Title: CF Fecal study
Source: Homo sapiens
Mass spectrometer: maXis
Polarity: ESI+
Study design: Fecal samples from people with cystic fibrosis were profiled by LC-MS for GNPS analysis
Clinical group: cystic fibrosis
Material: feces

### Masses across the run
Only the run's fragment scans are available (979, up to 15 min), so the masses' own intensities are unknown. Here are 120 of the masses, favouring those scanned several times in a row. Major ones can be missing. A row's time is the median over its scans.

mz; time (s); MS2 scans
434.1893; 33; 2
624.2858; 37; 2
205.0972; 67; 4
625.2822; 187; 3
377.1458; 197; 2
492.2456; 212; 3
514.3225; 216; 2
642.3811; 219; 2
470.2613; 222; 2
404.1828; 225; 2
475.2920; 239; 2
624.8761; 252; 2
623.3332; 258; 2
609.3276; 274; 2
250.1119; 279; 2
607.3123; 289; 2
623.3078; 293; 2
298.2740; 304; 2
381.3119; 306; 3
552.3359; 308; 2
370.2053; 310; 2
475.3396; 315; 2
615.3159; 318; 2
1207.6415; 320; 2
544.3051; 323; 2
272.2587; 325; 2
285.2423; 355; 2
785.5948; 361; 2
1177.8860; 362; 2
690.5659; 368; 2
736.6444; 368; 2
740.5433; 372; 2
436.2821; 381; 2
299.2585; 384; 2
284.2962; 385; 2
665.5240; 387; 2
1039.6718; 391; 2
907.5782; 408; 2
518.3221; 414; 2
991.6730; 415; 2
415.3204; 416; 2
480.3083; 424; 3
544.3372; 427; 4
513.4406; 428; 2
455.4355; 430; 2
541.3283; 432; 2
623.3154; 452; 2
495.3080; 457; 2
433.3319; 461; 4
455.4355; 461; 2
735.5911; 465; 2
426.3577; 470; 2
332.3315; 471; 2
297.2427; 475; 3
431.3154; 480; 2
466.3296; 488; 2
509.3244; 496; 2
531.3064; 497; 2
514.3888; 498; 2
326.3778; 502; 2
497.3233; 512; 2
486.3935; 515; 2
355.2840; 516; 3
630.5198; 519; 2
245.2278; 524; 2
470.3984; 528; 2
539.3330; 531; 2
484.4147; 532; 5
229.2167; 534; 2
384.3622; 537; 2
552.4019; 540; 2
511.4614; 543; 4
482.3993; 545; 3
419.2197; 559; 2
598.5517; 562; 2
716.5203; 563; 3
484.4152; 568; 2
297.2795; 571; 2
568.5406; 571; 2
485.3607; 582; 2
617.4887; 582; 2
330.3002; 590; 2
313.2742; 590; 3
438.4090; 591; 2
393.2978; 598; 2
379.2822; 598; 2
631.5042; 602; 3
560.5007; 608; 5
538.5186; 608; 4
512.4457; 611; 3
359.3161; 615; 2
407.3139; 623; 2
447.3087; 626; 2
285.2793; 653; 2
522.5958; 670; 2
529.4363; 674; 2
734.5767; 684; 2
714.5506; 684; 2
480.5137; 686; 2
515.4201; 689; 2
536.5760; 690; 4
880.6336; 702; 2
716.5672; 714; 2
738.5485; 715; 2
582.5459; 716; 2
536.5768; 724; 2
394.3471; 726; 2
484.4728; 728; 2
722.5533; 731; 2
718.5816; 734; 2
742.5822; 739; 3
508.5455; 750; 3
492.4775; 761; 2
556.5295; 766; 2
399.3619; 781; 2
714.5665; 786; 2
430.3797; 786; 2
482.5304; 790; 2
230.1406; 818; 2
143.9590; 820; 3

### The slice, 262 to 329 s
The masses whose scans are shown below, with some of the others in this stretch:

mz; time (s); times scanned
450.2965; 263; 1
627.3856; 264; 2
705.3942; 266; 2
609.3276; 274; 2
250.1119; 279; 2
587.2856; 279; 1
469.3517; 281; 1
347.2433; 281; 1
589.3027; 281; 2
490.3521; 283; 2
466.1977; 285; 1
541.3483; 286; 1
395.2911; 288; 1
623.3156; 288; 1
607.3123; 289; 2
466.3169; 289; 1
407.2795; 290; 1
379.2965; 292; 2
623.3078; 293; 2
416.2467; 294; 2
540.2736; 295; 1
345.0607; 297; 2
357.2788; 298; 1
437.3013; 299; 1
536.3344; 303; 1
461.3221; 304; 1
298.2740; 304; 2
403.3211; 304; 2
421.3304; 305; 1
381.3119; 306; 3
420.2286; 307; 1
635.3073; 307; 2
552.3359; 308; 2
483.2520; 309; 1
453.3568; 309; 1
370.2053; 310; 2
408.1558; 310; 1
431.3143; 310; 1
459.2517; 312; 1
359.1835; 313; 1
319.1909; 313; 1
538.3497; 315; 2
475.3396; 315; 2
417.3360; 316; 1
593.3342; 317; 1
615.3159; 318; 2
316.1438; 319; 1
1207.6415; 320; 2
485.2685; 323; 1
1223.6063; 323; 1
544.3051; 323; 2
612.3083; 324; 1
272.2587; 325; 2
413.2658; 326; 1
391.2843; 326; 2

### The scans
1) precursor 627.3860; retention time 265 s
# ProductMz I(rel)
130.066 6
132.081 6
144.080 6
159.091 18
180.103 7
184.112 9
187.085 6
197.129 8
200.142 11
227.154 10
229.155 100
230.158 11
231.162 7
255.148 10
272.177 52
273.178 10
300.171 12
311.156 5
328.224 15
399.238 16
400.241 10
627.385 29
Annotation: Likely formula C33H50N6O6 ([M+H]+, ion C33H51N6O6+). This scan alone may not settle the call. Estimated probability 0.88.

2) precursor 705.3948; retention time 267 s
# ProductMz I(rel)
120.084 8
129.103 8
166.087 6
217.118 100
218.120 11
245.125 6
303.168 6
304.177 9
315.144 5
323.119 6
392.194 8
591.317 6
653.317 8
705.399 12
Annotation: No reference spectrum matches. No confident formula. By mass alone: 166.087 C9H12NO2+, 129.103 C6H13N2O+.

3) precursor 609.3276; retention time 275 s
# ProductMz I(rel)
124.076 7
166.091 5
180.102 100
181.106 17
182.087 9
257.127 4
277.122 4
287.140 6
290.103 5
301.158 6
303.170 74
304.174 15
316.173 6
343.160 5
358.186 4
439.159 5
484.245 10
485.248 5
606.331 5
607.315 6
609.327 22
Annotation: Likely formula C33H44N4O7 ([M+H]+, ion C33H45N4O7+). Estimated probability 0.84. Class: Tetrapyrroles and derivatives.

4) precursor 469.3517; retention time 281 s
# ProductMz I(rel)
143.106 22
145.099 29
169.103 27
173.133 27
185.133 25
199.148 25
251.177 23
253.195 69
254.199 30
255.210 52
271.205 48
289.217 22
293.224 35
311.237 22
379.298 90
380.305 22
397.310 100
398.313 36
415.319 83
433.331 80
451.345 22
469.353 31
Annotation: Likely formula C27H48O6 ([M+H]+, ion C27H49O6+). Estimated probability 0.85. Class: Steroids and steroid derivatives.

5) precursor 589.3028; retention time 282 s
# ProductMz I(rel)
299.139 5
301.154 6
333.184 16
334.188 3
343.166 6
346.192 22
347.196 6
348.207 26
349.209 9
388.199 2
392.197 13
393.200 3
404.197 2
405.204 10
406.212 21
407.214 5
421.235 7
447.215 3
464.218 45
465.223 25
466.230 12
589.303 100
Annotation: Likely formula C33H40N4O6 ([M+H]+, ion C33H41N4O6+). Estimated probability 0.82.
Structure candidates for C33H40N4O6 [M+H]+, most likely first: CC=C1C(=CC2=NC(=Cc3[nH]c(CC4NC(=O)C(CC)=C4C)c(C)c3CCC(=O)O)C(CCC(=O)O)=C2C)NC(=O)C1C (in silico) (0.10) | something else (0.90)

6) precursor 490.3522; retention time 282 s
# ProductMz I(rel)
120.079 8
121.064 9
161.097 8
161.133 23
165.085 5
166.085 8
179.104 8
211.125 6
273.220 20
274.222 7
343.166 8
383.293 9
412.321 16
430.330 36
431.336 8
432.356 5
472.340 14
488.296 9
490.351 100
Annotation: Likely formula C29H47NO5 ([M+H]+, ion C29H48NO5+). Estimated probability 0.87.
Structure candidates for C29H47NO5 [M+H]+, most likely first: CC(=O)OC1CC(CO)CNC12OC1CC3C4CCC5CC(O)CCC5(C)C4CCC3(C)C1C2C (in silico) (0.15) | CC(=O)OC1CCC2(C)C(CCC3C2CCC2(C)C3CC3OC4(NCC(CO)CC4O)C(C)C32)C1 (in silico) (0.03) | something else (0.82)

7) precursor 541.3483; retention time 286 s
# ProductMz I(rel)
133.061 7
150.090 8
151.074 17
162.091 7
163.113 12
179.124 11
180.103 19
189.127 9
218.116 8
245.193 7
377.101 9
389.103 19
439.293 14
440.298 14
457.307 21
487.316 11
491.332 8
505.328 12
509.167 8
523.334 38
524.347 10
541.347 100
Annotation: Best ion formula, uncertain: C28H49N2O8+. This scan alone may not settle the call. Estimated probability 0.73.

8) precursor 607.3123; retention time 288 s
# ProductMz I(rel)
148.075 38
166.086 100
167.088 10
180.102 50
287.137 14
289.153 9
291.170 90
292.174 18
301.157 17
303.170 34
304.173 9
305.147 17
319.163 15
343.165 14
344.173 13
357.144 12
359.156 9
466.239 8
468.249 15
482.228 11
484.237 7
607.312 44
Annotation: Likely formula C33H42N4O7 ([M+H]+, ion C33H43N4O7+). Estimated probability 0.87.

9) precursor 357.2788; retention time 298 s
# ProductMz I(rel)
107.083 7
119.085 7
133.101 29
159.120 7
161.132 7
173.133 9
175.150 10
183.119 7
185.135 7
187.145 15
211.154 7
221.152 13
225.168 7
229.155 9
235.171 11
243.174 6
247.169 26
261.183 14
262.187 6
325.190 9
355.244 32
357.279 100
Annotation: Composition C24H37O2+; not identified further.

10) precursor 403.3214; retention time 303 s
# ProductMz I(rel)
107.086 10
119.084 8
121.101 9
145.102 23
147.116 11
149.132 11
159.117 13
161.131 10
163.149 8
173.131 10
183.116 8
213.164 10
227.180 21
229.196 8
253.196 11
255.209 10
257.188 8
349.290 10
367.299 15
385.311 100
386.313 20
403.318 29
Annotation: Composition C26H43O3+; not identified further. Estimated probability 1.00.

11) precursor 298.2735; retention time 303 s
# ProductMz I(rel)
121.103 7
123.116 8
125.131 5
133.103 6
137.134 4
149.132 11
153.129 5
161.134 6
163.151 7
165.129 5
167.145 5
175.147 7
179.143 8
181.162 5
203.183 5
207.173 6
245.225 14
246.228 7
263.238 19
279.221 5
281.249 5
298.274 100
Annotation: Composition C18H36NO2+; not identified further.

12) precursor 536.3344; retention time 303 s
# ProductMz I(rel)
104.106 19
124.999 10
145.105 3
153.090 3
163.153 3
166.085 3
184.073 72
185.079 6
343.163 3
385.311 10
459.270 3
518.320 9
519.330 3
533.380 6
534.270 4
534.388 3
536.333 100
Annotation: Tentatively the lipid LPC 18:2;O (C26H50NO8P, [M+H]+). Estimated probability 0.90.

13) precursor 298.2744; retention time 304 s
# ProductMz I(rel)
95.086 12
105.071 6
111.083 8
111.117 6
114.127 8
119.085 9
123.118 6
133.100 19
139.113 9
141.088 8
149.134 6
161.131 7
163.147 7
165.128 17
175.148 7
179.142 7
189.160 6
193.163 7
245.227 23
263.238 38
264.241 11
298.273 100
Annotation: Composition C18H36NO2+; not identified further. Estimated probability 0.92.

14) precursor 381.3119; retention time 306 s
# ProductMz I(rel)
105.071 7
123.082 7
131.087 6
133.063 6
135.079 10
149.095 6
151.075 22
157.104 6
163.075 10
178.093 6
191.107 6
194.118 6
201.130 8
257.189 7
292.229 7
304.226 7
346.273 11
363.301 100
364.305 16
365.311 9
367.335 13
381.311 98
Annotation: Best ion formula, uncertain: C22H41N2O3+. This scan alone may not settle the call. Estimated probability 0.80.

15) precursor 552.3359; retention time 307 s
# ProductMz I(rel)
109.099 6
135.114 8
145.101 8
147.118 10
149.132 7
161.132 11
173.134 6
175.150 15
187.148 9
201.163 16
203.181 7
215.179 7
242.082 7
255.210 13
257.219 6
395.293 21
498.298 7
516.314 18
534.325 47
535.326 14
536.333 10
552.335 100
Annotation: Best ion formula, uncertain: C30H50NO6S+. This scan alone may not settle the call. Estimated probability 0.77.

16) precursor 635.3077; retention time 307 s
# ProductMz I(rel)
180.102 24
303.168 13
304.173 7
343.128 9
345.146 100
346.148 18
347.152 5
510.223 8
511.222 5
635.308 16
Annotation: Likely formula C34H42N4O8 ([M+H]+, ion C34H43N4O8+). Estimated probability 0.86.

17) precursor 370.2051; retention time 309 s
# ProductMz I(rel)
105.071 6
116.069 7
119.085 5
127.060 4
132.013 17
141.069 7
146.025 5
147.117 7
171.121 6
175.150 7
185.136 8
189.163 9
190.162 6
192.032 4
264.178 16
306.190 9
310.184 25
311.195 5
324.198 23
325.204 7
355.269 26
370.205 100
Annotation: Likely formula C19H31NO4S ([M+H]+, ion C19H32NO4S+). This scan alone may not settle the call. Estimated probability 0.85.

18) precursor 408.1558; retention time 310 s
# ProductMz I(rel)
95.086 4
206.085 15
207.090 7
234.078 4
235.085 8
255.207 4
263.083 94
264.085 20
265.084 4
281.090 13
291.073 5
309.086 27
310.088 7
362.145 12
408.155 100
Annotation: Likely formula C22H21N3O5 ([M+H]+, ion C22H22N3O5+). Estimated probability 0.89.
Structure candidates for C22H21N3O5 [M+H]+, most likely first: CC(C)C(NC(=O)c1cc2c([nH]c3ccccc32)c(-c2ccc(CO)o2)n1)C(=O)O (in silico) (0.23) | something else (0.77)

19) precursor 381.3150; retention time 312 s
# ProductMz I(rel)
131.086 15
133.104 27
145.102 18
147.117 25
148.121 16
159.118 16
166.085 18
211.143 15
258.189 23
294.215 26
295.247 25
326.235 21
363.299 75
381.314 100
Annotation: Best ion formula, uncertain: C27H41O+. May be an in-source fragment.

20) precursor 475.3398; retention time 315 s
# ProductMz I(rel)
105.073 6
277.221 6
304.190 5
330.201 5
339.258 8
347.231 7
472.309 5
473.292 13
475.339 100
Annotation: Composition C27H48NaO5+; not identified further. Another ion of the same compound would help confirm this.

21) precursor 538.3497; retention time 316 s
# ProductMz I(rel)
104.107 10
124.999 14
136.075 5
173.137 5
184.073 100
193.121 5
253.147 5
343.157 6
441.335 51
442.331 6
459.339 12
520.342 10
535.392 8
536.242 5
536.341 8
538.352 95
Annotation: Likely formula C26H52NO8P ([M+H]+, ion C26H53NO8P+). Estimated probability 0.94.

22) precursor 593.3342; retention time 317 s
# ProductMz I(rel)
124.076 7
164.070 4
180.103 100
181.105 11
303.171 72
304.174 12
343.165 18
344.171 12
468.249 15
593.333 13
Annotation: Tentatively Urobilinogen, CCC1=C(C)C(Cc2[nH]c(Cc3[nH]c(CC4NC(=O)C(C)=C4CC)c(C)c3CCC(=O)O)c(CCC(=O)O)c2C)NC1=O (C33H44N4O6, [M+H]+). Estimated probability 0.70.
Structure candidates for C33H44N4O6 [M+H]+, most likely first: Urobilinogen, CCC1=C(C)C(Cc2[nH]c(Cc3[nH]c(CC4NC(=O)C(C)=C4CC)c(C)c3CCC(=O)O)c(CCC(=O)O)c2C)NC1=O (0.70) | CCC1=C(C)C(Cc2[nH]c(Cc3[nH]c(CC4NC(=O)C(CC)=C4C)c(C)c3CCC(=O)O)c(CCC(=O)O)c2C)NC1=O (0.06) | something else (0.24)

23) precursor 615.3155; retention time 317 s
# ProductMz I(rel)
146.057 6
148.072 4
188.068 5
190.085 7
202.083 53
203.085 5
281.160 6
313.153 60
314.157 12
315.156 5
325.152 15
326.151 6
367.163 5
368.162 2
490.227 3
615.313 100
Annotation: Appears at about the same time as scan 22, and together they fit one molecule, C33H44N4O6, as [M+H]+ there and [M+Na]+ here. Tentatively Urobilinogen, CCC1=C(C)C(Cc2[nH]c(Cc3[nH]c(CC4NC(=O)C(C)=C4CC)c(C)c3CCC(=O)O)c(CCC(=O)O)c2C)NC1=O (C33H44N4O6, [M+Na]+). Estimated probability 0.55. Class: Tetrapyrroles and derivatives.
Structure candidates for C33H44N4O6 [M+Na]+, most likely first: Urobilinogen, CCC1=C(C)C(Cc2[nH]c(Cc3[nH]c(CC4NC(=O)C(C)=C4CC)c(C)c3CCC(=O)O)c(CCC(=O)O)c2C)NC1=O (0.55) | CCC1=C(C)C(Cc2[nH]c(Cc3[nH]c(CC4NC(=O)C(CC)=C4C)c(C)c3CCC(=O)O)c(CCC(=O)O)c2C)NC1=O (0.16) | something else (0.29)

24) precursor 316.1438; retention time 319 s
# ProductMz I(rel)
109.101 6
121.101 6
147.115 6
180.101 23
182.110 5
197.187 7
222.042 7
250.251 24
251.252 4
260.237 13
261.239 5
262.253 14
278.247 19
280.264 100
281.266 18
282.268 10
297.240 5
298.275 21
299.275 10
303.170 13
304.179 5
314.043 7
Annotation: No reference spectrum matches. No confident formula. By mass alone: 121.101 C9H13+, 109.101 C8H13+.

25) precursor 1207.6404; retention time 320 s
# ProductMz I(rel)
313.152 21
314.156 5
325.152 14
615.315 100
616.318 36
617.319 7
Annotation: Elutes with scan 22, and together they fit one molecule, C33H44N4O6, as [M+H]+ there and [2M+Na]+ here. That would make the ion C66H88N8NaO12+.

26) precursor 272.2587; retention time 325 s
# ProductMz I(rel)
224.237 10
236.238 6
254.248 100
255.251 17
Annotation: Tentatively the lipid SPB 16:1;O2 (C16H33NO2, [M+H]+). Estimated probability 0.50.

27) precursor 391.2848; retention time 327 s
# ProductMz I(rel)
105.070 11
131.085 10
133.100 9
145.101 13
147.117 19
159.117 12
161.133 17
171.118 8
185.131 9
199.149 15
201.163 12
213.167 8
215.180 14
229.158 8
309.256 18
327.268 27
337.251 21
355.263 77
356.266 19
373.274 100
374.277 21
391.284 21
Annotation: Formula C24H38O4, ion [M+H]+. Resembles 12-Ketolithocholic acid (CC(CCC(=O)O)C1CCC2C3CCC4CC(O)CCC4(C)C3CC(=O)C12C) but not peak for peak; possibly an isomer.

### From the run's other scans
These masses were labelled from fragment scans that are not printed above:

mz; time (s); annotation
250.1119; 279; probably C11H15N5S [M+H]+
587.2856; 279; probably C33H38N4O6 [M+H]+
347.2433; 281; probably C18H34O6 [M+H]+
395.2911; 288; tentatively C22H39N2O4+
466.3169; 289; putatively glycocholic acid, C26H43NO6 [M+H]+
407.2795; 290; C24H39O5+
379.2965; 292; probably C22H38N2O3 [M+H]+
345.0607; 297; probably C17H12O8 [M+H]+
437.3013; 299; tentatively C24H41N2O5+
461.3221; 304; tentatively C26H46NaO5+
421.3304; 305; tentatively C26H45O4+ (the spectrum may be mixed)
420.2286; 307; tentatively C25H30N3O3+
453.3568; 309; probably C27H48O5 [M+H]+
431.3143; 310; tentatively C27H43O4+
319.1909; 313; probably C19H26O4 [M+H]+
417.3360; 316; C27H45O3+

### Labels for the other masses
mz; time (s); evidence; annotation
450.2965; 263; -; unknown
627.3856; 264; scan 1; probably C33H50N6O6 [M+H]+
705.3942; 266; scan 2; unknown
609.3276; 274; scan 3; probably C33H44N4O7 [M+H]+
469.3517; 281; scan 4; probably C27H48O6 [M+H]+
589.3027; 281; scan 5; probably C33H40N4O6 [M+H]+
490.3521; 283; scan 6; probably C29H47NO5 [M+H]+
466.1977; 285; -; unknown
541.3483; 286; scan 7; tentatively C28H49N2O8+
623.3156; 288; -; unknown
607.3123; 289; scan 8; probably C33H42N4O7 [M+H]+
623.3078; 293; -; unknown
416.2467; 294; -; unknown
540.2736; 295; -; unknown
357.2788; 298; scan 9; probably C24H37O2+
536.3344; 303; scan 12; tentatively LPC 18:2;O, C26H50NO8P [M+H]+
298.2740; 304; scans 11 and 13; probably C18H36NO2+
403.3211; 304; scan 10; C26H43O3+
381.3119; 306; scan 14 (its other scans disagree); tentatively C22H41N2O3+
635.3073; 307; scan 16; probably C34H42N4O8 [M+H]+
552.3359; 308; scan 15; tentatively C30H50NO6S+
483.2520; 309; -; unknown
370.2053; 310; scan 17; probably C19H31NO4S [M+H]+
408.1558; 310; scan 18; probably C22H21N3O5 [M+H]+
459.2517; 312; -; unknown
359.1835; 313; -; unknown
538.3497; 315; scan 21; probably C26H52NO8P [M+H]+
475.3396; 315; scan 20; probably C27H48NaO5+
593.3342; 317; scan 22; tentatively Urobilinogen, C33H44N4O6 [M+H]+
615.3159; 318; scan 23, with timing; probably [M+Na]+ of the molecule that gives 593.3342 (tentatively Urobilinogen)
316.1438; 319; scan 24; unknown
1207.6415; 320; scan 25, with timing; probably [2M+Na]+ of the molecule that gives 593.3342 (tentatively Urobilinogen)
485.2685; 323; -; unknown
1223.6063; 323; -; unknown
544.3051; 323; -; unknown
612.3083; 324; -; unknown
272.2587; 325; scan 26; tentatively SPB 16:1;O2, C16H33NO2 [M+H]+
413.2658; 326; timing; probably [M+Na]+ of the molecule that gives 391.2843 (tentatively 12-Ketolithocholic acid or an isomer)
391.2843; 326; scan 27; tentatively 12-Ketolithocholic acid or an isomer, C24H38O4 [M+H]+

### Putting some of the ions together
- At 317 s, 3 masses probably come from one molecule, tentatively Urobilinogen (C33H44N4O6): 593.3342 [M+H]+, 615.3159 [M+Na]+ and 1207.6415 [2M+Na]+.
- At 326 s, 2 masses probably come from one molecule, tentatively 12-Ketolithocholic acid or an isomer (C24H38O4): 391.2843 [M+H]+ and 413.2658 [M+Na]+.